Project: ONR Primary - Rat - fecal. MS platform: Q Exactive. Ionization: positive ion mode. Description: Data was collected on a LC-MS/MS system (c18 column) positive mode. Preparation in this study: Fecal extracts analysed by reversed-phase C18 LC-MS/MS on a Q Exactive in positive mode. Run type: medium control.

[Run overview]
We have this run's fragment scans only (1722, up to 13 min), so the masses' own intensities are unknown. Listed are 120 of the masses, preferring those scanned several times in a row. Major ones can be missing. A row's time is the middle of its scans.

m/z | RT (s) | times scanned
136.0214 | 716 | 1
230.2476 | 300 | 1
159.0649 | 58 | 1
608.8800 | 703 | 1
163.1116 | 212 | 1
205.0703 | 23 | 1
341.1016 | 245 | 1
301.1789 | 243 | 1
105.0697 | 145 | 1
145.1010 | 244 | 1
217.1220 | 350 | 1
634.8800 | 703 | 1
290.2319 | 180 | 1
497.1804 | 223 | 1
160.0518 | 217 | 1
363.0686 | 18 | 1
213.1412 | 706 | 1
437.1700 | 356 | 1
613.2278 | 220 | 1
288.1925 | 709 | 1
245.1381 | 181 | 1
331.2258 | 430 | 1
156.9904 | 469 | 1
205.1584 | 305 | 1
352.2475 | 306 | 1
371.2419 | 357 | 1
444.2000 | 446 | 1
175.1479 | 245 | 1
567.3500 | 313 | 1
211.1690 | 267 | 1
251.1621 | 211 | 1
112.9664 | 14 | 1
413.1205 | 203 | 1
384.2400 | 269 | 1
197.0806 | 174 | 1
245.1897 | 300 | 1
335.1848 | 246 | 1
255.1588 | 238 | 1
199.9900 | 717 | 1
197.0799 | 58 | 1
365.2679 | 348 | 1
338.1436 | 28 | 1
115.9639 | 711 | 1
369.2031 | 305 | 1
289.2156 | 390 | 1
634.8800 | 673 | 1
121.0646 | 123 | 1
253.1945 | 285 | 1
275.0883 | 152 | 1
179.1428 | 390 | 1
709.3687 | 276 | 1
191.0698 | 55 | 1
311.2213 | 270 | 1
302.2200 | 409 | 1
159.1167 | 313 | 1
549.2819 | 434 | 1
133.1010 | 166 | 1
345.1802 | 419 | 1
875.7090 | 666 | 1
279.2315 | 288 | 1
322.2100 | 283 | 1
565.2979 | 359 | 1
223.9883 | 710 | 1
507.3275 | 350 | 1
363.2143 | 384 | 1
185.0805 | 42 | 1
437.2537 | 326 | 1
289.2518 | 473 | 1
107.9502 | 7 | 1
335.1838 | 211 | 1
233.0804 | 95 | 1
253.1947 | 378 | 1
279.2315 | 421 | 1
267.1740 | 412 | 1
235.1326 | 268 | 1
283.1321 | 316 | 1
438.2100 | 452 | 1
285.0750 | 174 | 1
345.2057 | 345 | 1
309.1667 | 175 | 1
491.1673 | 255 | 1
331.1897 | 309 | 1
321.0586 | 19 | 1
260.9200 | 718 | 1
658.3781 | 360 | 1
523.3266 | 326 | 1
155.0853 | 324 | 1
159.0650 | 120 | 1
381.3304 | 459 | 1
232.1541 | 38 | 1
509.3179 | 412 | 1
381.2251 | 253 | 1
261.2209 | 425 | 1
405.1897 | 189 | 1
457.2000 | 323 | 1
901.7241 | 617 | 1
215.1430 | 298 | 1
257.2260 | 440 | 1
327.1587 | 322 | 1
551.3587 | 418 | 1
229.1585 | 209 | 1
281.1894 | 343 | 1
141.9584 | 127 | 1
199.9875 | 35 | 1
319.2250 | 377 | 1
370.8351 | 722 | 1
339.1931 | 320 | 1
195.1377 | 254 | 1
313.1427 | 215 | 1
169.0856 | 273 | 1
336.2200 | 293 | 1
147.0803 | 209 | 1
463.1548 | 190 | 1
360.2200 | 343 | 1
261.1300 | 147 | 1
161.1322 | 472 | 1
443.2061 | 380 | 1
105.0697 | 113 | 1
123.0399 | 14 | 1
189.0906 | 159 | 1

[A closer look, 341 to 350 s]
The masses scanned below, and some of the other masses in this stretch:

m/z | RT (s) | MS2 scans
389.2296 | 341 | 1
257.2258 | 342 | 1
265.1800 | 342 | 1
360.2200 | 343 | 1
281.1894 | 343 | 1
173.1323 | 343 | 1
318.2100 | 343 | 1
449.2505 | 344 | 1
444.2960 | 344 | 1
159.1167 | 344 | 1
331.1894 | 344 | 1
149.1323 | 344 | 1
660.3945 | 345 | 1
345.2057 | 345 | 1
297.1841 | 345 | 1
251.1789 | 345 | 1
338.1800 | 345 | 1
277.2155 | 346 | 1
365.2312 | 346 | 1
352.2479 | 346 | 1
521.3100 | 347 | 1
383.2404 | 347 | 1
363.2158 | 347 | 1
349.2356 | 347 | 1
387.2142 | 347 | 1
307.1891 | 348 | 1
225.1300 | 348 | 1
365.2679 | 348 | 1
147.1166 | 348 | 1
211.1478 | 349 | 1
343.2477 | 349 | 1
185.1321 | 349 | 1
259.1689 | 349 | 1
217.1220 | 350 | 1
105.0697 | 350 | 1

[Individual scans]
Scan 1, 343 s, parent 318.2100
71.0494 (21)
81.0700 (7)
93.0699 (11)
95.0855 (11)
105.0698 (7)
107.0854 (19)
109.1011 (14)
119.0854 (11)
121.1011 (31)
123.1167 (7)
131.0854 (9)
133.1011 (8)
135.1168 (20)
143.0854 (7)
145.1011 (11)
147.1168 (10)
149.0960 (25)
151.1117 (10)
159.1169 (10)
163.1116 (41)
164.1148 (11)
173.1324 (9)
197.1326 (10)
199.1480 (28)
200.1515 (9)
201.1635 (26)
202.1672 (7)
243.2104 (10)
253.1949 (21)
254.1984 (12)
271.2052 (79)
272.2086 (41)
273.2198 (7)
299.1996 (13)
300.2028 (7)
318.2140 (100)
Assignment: By mass alone: 123.1167 C9H15+, 109.1011 C8H13+, 107.0854 C8H11+, 105.0698 C8H9+, 95.0855 C7H11+, 93.0699 C7H9+, 81.0700 C6H9+, 71.0494 C4H7O+.

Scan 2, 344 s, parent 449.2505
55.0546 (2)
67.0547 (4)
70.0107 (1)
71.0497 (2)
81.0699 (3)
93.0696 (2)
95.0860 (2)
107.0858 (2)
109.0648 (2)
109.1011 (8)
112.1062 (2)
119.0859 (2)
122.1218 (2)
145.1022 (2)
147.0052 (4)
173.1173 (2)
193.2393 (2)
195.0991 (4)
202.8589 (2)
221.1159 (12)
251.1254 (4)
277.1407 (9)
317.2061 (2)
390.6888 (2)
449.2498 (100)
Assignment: Tentative composition C23H38NaO7+. Confidence 0.61.
Fragment ions: 449.2498: precursor; 277.1407: C14H22NaO4+ loss of C9H16O3; 251.1254: C12H20NaO4+ loss of C11H18O3; 195.0991: C9H16NaO3+; 173.1173: C9H17O3+; 147.0052: C6H4NaO3+; 119.0859: C9H11+; 109.1011: C8H13+; 109.0648: C7H9O+; 107.0858: C8H11+; 95.0860: C7H11+; 93.0696: C7H9+; 81.0699: C6H9+; 71.0497: C4H7O+; 67.0547: C5H7+; 55.0546: C4H7+

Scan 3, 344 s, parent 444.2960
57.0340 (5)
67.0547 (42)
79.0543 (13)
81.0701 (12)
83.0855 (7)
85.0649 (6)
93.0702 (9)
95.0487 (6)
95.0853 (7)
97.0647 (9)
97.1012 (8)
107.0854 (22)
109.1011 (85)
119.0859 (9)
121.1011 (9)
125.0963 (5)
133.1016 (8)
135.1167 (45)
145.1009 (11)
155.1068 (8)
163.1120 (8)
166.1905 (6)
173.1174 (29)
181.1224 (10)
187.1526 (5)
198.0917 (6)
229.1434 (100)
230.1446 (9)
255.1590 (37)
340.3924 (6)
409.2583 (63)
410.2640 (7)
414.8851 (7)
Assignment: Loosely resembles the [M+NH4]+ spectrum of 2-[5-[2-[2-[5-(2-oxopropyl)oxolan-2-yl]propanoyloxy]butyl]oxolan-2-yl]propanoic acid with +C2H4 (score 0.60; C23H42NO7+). Formula candidates: C23H42NO7+, score 0.44. By mass alone: 173.1174 C9H17O3+, 163.1120 C11H15O+, 155.1068 C9H15O2+, 145.1009 C11H13+, 135.1167 C10H15+, 133.1016 C10H13+, 125.0963 C8H13O+, 121.1011 C9H13+, 119.0859 C9H11+, 109.1011 C8H13+, 107.0854 C8H11+, 97.1012 C7H13+, 97.0647 C6H9O+, 95.0853 C7H11+, 95.0487 C6H7O+, 93.0702 C7H9+, 85.0649 C5H9O+, 83.0855 C6H11+, 81.0701 C6H9+, 79.0543 C6H7+, 67.0547 C5H7+, 57.0340 C3H5O+.

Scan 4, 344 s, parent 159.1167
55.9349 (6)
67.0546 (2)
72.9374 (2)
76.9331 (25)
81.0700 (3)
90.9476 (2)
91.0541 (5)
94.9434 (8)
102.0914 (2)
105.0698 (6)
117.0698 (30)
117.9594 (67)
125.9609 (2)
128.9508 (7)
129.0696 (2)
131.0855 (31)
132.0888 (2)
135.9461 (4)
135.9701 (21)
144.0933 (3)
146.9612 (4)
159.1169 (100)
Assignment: The ion is C12H15+.

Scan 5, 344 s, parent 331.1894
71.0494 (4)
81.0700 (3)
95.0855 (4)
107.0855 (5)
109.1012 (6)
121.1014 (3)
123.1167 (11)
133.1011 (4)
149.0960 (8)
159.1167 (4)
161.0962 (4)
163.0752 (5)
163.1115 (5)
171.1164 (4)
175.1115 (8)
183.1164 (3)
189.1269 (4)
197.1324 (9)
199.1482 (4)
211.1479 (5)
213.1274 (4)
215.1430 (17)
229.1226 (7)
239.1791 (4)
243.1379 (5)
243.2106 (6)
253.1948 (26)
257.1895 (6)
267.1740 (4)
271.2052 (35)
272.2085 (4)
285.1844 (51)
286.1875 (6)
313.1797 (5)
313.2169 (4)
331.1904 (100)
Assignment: The ion is C20H27O4+. Confidence 1.00. Class: Prenol lipids.
Fragment ions: 331.1904: precursor; 313.1797: C20H25O3+ loss of H2O; 285.1844: C19H25O2+ loss of CH2O2; 267.1740: C19H23O+ loss of CH2O2 + H2O; 257.1895: C18H25O+ loss of C2H2O3; 253.1948: C19H25+ loss of CH2O4; 243.2106: C18H27+ loss of C2O4; 243.1379: C16H19O2+ loss of C4H8O2; 239.1791: C18H23+ loss of C2H4O4; 229.1226: C15H17O2+ loss of C5H10O2; 215.1430: C15H19O+ loss of C5H8O3; 213.1274: C15H17O+ loss of C5H10O3; 211.1479: C16H19+ loss of C4H8O4; 199.1482: C15H19+ loss of C5H8O4; 197.1324: C15H17+ loss of C5H10O4; 189.1269: C13H17O+ loss of C7H10O3; 183.1164: C14H15+ loss of C6H12O4; 175.1115: C12H15O+ loss of C8H12O3; 171.1164: C13H15+ loss of C7H12O4; 163.1115: C11H15O+ loss of C9H12O3; 163.0752: C10H11O2+ loss of C10H16O2; 161.0962: C11H13O+ loss of C9H14O3; 159.1167: C12H15+ loss of C8H12O4; 149.0960: C10H13O+ loss of C10H14O3; 133.1011: C10H13+ loss of C10H14O4; 123.1167: C9H15+; 121.1014: C9H13+; 109.1012: C8H13+; 107.0855: C8H11+; 95.0855: C7H11+; 81.0700: C6H9+; 71.0494: C4H7O+

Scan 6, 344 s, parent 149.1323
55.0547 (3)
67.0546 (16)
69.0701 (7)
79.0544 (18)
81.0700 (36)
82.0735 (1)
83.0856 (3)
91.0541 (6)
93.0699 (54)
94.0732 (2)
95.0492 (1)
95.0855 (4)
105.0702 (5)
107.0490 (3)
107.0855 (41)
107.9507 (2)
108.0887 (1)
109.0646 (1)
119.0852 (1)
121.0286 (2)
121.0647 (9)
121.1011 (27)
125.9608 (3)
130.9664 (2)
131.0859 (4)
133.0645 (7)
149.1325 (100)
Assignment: The ion is C11H17+. Confidence 1.00.
Fragment ions: 149.1325: precursor; 121.1011: C9H13+ loss of C2H4; 107.0855: C8H11+ loss of C3H6; 105.0702: C8H9+ loss of C3H8; 95.0855: C7H11+ loss of C4H6; 93.0699: C7H9+ loss of C4H8; 91.0541: C7H7+ loss of C4H10; 83.0856: C6H11+ loss of C5H6; 81.0700: C6H9+ loss of C5H8; 79.0544: C6H7+ loss of C5H10; 69.0701: C5H9+ loss of C6H8; 67.0546: C5H7+ loss of C6H10; 55.0547: C4H7+ loss of C7H10

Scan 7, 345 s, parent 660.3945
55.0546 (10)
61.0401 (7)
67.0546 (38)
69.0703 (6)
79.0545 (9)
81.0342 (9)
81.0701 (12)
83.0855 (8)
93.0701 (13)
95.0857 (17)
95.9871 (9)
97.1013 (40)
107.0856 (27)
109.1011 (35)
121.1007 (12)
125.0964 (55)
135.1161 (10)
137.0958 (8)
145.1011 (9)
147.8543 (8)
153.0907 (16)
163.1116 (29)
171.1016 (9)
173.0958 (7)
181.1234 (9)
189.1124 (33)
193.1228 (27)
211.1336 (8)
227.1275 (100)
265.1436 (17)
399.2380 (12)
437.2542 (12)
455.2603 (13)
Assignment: C33H58NO12+; most likely C33H54O12 as [M+NH4]+. No structure assigned. Confidence 0.93.
Fragment ions: 437.2542: C24H37O7+; 399.2380: C21H35O7+; 265.1436: C15H21O4+; 227.1275: C12H19O4+; 211.1336: C12H19O3+; 193.1228: C12H17O2+; 189.1124: C9H17O4+; 173.0958: C12H13O+; 171.1016: C9H15O3+; 163.1116: C11H15O+; 153.0907: C9H13O2+; 145.1011: C11H13+; 137.0958: C9H13O+; 135.1161: C10H15+; 125.0964: C8H13O+; 121.1007: C9H13+; 109.1011: C8H13+; 107.0856: C8H11+; 97.1013: C7H13+; 95.0857: C7H11+; 93.0701: C7H9+; 83.0855: C6H11+; 81.0701: C6H9+; 81.0342: C5H5O+; 79.0545: C6H7+; 69.0703: C5H9+; 67.0546: C5H7+; 55.0546: C4H7+

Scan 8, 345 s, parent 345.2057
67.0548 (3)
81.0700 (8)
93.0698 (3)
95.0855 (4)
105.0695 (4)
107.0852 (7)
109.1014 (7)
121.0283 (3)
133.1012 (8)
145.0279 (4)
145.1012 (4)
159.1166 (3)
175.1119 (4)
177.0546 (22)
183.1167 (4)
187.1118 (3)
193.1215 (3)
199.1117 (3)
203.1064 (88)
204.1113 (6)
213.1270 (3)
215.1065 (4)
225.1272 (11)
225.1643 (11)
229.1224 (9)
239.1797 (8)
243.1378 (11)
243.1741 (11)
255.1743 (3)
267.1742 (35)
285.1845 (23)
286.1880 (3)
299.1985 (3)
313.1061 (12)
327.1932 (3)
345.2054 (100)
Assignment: The ion is C21H29O4+. Confidence 1.00.
Fragment ions: 345.2054: precursor; 285.1845: C19H25O2+ loss of C2H4O2; 267.1742: C19H23O+ loss of C2H6O3; 243.1741: C17H23O+ loss of C4H6O3; 243.1378: C16H19O2+ loss of C5H10O2; 239.1797: C18H23+ loss of C3H6O4; 229.1224: C15H17O2+ loss of C6H12O2; 225.1643: C17H21+ loss of C4H8O4; 225.1272: C16H17O+ loss of C5H12O3; 215.1065: C14H15O2+ loss of C7H14O2; 203.1064: C13H15O2+ loss of C8H14O2; 183.1167: C14H15+ loss of C7H14O4; 177.0546: C10H9O3+ loss of C11H20O; 175.1119: C12H15O+ loss of C9H14O3; 145.1012: C11H13+; 145.0279: C9H5O2+; 133.1012: C10H13+; 109.1014: C8H13+; 107.0852: C8H11+; 105.0695: C8H9+; 95.0855: C7H11+; 81.0700: C6H9+

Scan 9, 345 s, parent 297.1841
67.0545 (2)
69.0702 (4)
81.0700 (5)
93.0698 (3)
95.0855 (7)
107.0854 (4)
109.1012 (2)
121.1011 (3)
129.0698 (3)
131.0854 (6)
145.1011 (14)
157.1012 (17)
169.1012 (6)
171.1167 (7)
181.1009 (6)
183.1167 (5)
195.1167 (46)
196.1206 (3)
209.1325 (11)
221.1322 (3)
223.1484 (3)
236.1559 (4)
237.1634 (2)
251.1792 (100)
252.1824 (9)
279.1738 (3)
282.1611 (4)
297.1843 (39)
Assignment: The ion is C20H25O2+. Confidence 1.00. Class: Prenol lipids.
Fragment ions: 297.1843: precursor; 251.1792: C19H23+ loss of CH2O2; 209.1325: C16H17+ loss of C4H8O2; 195.1167: C15H15+ loss of C5H10O2; 183.1167: C14H15+ loss of C6H10O2; 181.1009: C14H13+ loss of C6H12O2; 171.1167: C13H15+ loss of C7H10O2; 169.1012: C13H13+ loss of C7H12O2; 157.1012: C12H13+ loss of C8H12O2; 145.1011: C11H13+ loss of C9H12O2; 131.0854: C10H11+ loss of C10H14O2; 95.0855: C7H11+; 81.0700: C6H9+; 69.0702: C5H9+

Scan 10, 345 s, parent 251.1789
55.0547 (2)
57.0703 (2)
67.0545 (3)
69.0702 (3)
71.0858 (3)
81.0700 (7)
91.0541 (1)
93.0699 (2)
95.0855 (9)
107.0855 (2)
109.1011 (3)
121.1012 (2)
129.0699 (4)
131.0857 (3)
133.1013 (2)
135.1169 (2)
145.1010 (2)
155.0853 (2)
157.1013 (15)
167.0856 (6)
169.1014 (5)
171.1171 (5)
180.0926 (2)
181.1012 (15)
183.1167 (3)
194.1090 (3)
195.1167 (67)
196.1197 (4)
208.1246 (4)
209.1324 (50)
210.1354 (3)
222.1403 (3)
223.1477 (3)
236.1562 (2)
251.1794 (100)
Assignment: The ion is C19H23+. Confidence 1.00.
Fragment ions: 251.1794: precursor; 223.1477: C17H19+ loss of C2H4; 209.1324: C16H17+ loss of C3H6; 195.1167: C15H15+ loss of C4H8; 183.1167: C14H15+ loss of C5H8; 181.1012: C14H13+ loss of C5H10; 171.1171: C13H15+ loss of C6H8; 169.1014: C13H13+ loss of C6H10; 167.0856: C13H11+ loss of C6H12; 157.1013: C12H13+ loss of C7H10; 129.0699: C10H9+ loss of C9H14; 109.1011: C8H13+ loss of C11H10; 95.0855: C7H11+ loss of C12H12; 81.0700: C6H9+ loss of C13H14; 71.0858: C5H11+ loss of C14H12; 69.0702: C5H9+ loss of C14H14; 67.0545: C5H7+ loss of C14H16

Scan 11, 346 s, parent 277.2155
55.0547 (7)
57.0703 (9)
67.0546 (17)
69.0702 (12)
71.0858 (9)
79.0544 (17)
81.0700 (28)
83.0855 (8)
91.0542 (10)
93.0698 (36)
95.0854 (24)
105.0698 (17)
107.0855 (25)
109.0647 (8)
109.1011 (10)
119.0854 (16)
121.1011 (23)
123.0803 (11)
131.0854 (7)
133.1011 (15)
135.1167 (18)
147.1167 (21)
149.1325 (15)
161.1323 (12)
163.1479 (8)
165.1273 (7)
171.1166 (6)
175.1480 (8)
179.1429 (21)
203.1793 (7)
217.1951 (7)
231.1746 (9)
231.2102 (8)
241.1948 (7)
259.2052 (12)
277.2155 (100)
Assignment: The ion is C18H29O2+. Confidence 1.00.
Fragment ions: 277.2155: precursor; 259.2052: C18H27O+ loss of H2O; 241.1948: C18H25+ loss of 2 H2O; 231.2102: C17H27+ loss of CH2O2; 231.1746: C16H23O+ loss of C2H6O; 217.1951: C16H25+ loss of C2H4O2; 203.1793: C15H23+ loss of C3H6O2; 179.1429: C12H19O+ loss of C6H10O; 175.1480: C13H19+ loss of C5H10O2; 165.1273: C11H17O+ loss of C7H12O; 163.1479: C12H19+ loss of C6H10O2; 161.1323: C12H17+ loss of C6H12O2; 149.1325: C11H17+ loss of C7H12O2; 147.1167: C11H15+ loss of C7H14O2; 135.1167: C10H15+ loss of C8H14O2; 133.1011: C10H13+ loss of C8H16O2; 131.0854: C10H11+ loss of C8H18O2; 123.0803: C8H11O+ loss of C10H18O; 121.1011: C9H13+ loss of C9H16O2; 119.0854: C9H11+ loss of C9H18O2; 109.1011: C8H13+ loss of C10H16O2; 109.0647: C7H9O+ loss of C11H20O; 107.0855: C8H11+ loss of C10H18O2; 105.0698: C8H9+ loss of C10H20O2; 95.0854: C7H11+ loss of C11H18O2; 93.0698: C7H9+ loss of C11H20O2; 91.0542: C7H7+ loss of C11H22O2; 83.0855: C6H11+ loss of C12H18O2; 81.0700: C6H9+ loss of C12H20O2; 79.0544: C6H7+ loss of C12H22O2; 71.0858: C5H11+; 69.0702: C5H9+; 67.0546: C5H7+; 57.0703: C4H9+; 55.0547: C4H7+

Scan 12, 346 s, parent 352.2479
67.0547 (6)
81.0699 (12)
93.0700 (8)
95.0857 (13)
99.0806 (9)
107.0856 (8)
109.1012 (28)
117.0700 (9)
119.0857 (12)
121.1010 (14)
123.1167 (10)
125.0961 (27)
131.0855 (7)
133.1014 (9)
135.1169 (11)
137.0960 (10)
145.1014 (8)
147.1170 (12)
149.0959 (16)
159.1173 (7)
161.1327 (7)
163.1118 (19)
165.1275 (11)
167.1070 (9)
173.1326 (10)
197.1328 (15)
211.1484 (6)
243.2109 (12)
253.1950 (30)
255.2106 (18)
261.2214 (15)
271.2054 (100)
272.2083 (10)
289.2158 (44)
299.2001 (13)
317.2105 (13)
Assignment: C20H34NO4+; most likely C20H30O4 as [M+NH4]+. No structure assigned. Confidence 0.98.
Fragment ions: 317.2105: C20H29O3+ loss of H2O + NH3; 299.2001: C20H27O2+ loss of 2 H2O + NH3; 289.2158: C19H29O2+ loss of CH5NO2; 271.2054: C19H27O+; 261.2214: C18H29O+ loss of C2H5NO3; 255.2106: C19H27+; 253.1950: C19H25+; 243.2109: C18H27+ loss of C2H7NO4; 173.1326: C13H17+ loss of C7H17NO4; 167.1070: C10H15O2+ loss of C10H19NO2; 165.1275: C11H17O+ loss of C9H17NO3; 163.1118: C11H15O+ loss of C9H19NO3; 161.1327: C12H17+ loss of C8H17NO4; 159.1173: C12H15+ loss of C8H19NO4; 149.0959: C10H13O+; 147.1170: C11H15+; 145.1014: C11H13+; 137.0960: C9H13O+; 135.1169: C10H15+; 133.1014: C10H13+; 131.0855: C10H11+; 125.0961: C8H13O+; 123.1167: C9H15+; 121.1010: C9H13+; 119.0857: C9H11+; 117.0700: C9H9+; 109.1012: C8H13+; 107.0856: C8H11+; 99.0806: C6H11O+; 95.0857: C7H11+; 93.0700: C7H9+; 81.0699: C6H9+; 67.0547: C5H7+

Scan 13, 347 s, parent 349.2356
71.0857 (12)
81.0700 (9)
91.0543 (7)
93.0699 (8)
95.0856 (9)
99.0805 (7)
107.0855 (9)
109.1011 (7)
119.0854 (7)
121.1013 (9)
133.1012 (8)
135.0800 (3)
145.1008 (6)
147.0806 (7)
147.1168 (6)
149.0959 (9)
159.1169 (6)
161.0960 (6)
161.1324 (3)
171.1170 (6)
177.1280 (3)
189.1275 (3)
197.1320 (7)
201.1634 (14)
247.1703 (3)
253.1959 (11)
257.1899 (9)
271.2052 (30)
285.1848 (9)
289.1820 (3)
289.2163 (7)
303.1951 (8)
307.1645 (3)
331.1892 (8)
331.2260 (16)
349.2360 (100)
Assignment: Tentative composition C21H33O4+. This ion alone may not settle the call. Confidence 0.86.
Fragment ions: 349.2360: precursor; 331.2260: C21H31O3+ loss of H2O; 303.1951: C19H27O3+ loss of C2H6O; 289.2163: C19H29O2+ loss of C2H4O2; 285.1848: C19H25O2+; 271.2052: C19H27O+ loss of C2H6O3; 257.1899: C18H25O+ loss of C3H8O3; 253.1959: C19H25+; 201.1634: C15H21+ loss of C6H12O4; 189.1275: C13H17O+ loss of C8H16O3; 177.1280: C12H17O+ loss of C9H16O3; 171.1170: C13H15+ loss of C8H18O4; 161.1324: C12H17+ loss of C9H16O4; 161.0960: C11H13O+ loss of C10H20O3; 159.1169: C12H15+ loss of C9H18O4; 149.0959: C10H13O+; 147.1168: C11H15+; 147.0806: C10H11O+; 145.1008: C11H13+; 135.0800: C9H11O+; 133.1012: C10H13+; 121.1013: C9H13+; 119.0854: C9H11+; 109.1011: C8H13+; 107.0855: C8H11+; 99.0805: C6H11O+; 95.0856: C7H11+; 93.0699: C7H9+; 91.0543: C7H7+; 81.0700: C6H9+; 71.0857: C5H11+

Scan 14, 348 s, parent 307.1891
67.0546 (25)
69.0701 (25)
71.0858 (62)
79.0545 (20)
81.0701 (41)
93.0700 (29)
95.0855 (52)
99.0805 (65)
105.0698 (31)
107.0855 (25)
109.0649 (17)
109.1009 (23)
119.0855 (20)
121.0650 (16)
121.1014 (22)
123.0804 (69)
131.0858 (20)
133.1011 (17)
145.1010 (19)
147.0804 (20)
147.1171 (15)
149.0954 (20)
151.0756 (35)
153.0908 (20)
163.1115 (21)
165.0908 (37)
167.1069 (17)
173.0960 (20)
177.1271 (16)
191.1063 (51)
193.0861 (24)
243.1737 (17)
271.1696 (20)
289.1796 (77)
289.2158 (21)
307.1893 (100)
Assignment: The ion is C18H27O4+. Confidence 1.00.
Fragment ions: 307.1893: precursor; 289.1796: C18H25O3+ loss of H2O; 271.1696: C18H23O2+ loss of 2 H2O; 243.1737: C17H23O+ loss of CH2O2 + H2O; 193.0861: C11H13O3+ loss of C7H14O; 191.1063: C12H15O2+ loss of C6H12O2; 177.1271: C12H17O+ loss of C6H10O3; 173.0960: C12H13O+ loss of C6H14O3; 167.1069: C10H15O2+ loss of C8H12O2; 165.0908: C10H13O2+ loss of C8H14O2; 163.1115: C11H15O+ loss of C7H12O3; 153.0908: C9H13O2+ loss of C9H14O2; 151.0756: C9H11O2+ loss of C9H16O2; 149.0954: C10H13O+ loss of C8H14O3; 147.1171: C11H15+ loss of C7H12O4; 147.0804: C10H11O+ loss of C8H16O3; 145.1010: C11H13+ loss of C7H14O4; 133.1011: C10H13+ loss of C8H14O4; 131.0858: C10H11+ loss of C8H16O4; 123.0804: C8H11O+ loss of C10H16O3; 121.1014: C9H13+ loss of C9H14O4; 121.0650: C8H9O+ loss of C10H18O3; 119.0855: C9H11+ loss of C9H16O4; 109.1009: C8H13+ loss of C10H14O4; 109.0649: C7H9O+ loss of C11H18O3; 107.0855: C8H11+; 105.0698: C8H9+; 99.0805: C6H11O+; 95.0855: C7H11+; 93.0700: C7H9+; 81.0701: C6H9+; 79.0545: C6H7+; 71.0858: C5H11+; 69.0701: C5H9+; 67.0546: C5H7+

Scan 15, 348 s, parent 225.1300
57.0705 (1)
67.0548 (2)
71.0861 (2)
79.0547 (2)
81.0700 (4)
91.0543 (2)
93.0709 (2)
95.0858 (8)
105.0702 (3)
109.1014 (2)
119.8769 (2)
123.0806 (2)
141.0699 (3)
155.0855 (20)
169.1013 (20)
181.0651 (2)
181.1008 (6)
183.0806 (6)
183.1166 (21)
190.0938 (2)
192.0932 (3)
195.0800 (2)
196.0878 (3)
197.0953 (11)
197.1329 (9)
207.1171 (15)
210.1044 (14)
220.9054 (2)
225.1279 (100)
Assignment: The ion is C16H17O+. Confidence 0.91.
Fragment ions: 225.1279: precursor; 210.1044: C15H14O+•; 207.1171: C16H15+ loss of H2O; 197.1329: C15H17+ loss of CO; 197.0953: C14H13O+ loss of C2H4; 196.0878: C14H12O+•; 195.0800: C14H11O+ loss of C2H6; 192.0932: C15H12+•; 183.1166: C14H15+ loss of C2H2O; 183.0806: C13H11O+ loss of C3H6; 181.1008: C14H13+ loss of C2H4O; 181.0651: C13H9O+ loss of C3H8; 169.1013: C13H13+ loss of C3H4O; 155.0855: C12H11+ loss of C4H6O; 141.0699: C11H9+ loss of C5H8O; 123.0806: C8H11O+ loss of C8H6; 109.1014: C8H13+ loss of C8H4O; 105.0702: C8H9+ loss of C8H8O; 95.0858: C7H11+ loss of C9H6O; 91.0543: C7H7+ loss of C9H10O; 81.0700: C6H9+ loss of C10H8O; 79.0547: C6H7+ loss of C10H10O; 71.0861: C5H11+ loss of C11H6O; 67.0548: C5H7+ loss of C11H10O; 57.0705: C4H9+ loss of C12H8O

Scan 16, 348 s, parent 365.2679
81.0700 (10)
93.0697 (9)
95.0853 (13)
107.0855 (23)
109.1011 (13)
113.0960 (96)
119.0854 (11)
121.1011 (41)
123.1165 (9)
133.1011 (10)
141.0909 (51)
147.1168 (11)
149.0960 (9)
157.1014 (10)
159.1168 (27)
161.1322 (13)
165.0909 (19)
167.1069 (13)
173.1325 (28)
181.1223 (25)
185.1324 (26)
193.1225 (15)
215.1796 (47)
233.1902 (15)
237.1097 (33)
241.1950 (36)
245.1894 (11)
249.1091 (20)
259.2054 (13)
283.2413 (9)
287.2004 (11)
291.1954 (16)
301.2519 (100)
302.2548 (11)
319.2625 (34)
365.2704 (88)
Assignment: The ion is C22H37O4+. Confidence 0.94.
Fragment ions: 365.2704: precursor; 319.2625: C21H35O2+ loss of CH2O2; 301.2519: C21H33O+ loss of CH2O2 + H2O; 291.1954: C18H27O3+ loss of C4H10O; 287.2004: C19H27O2+; 283.2413: C21H31+; 259.2054: C18H27O+ loss of C4H10O3; 245.1894: C17H25O+ loss of C5H12O3; 233.1902: C16H25O+ loss of C6H12O3; 215.1796: C16H23+ loss of C6H14O4; 193.1225: C12H17O2+ loss of C10H20O2; 185.1324: C14H17+; 181.1223: C11H17O2+ loss of C11H20O2; 173.1325: C13H17+ loss of C9H20O4; 167.1069: C10H15O2+ loss of C12H22O2; 165.0909: C10H13O2+; 161.1322: C12H17+; 159.1168: C12H15+; 157.1014: C12H13+; 149.0960: C10H13O+; 147.1168: C11H15+; 141.0909: C8H13O2+; 133.1011: C10H13+; 123.1165: C9H15+; 121.1011: C9H13+; 119.0854: C9H11+; 113.0960: C7H13O+; 109.1011: C8H13+; 107.0855: C8H11+; 95.0853: C7H11+; 93.0697: C7H9+; 81.0700: C6H9+

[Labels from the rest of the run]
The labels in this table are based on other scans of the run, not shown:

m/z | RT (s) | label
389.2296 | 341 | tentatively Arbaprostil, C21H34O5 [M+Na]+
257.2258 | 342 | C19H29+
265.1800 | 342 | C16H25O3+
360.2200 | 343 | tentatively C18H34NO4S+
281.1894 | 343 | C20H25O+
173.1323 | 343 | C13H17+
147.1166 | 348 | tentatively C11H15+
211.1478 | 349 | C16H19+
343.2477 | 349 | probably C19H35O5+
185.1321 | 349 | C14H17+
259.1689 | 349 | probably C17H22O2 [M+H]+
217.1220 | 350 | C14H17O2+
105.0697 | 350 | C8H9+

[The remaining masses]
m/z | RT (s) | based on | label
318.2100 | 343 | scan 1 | unassigned
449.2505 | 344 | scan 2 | tentatively C23H38NaO7+
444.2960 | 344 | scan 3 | unassigned
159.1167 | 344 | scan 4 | probably C12H15+
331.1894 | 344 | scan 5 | C20H27O4+
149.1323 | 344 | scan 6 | C11H17+
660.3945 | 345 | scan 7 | probably C33H54O12 [M+NH4]+
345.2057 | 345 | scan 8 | C21H29O4+
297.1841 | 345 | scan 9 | C20H25O2+
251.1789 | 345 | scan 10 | C19H23+
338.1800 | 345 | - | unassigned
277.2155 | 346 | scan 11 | C18H29O2+
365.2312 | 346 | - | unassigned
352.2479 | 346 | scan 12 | probably C20H30O4 [M+NH4]+
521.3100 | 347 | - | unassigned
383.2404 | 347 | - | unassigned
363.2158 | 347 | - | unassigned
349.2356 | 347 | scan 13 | tentatively C21H33O4+
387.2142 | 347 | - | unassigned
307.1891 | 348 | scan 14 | C18H27O4+
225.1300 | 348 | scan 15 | C16H17O+
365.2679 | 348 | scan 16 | C22H37O4+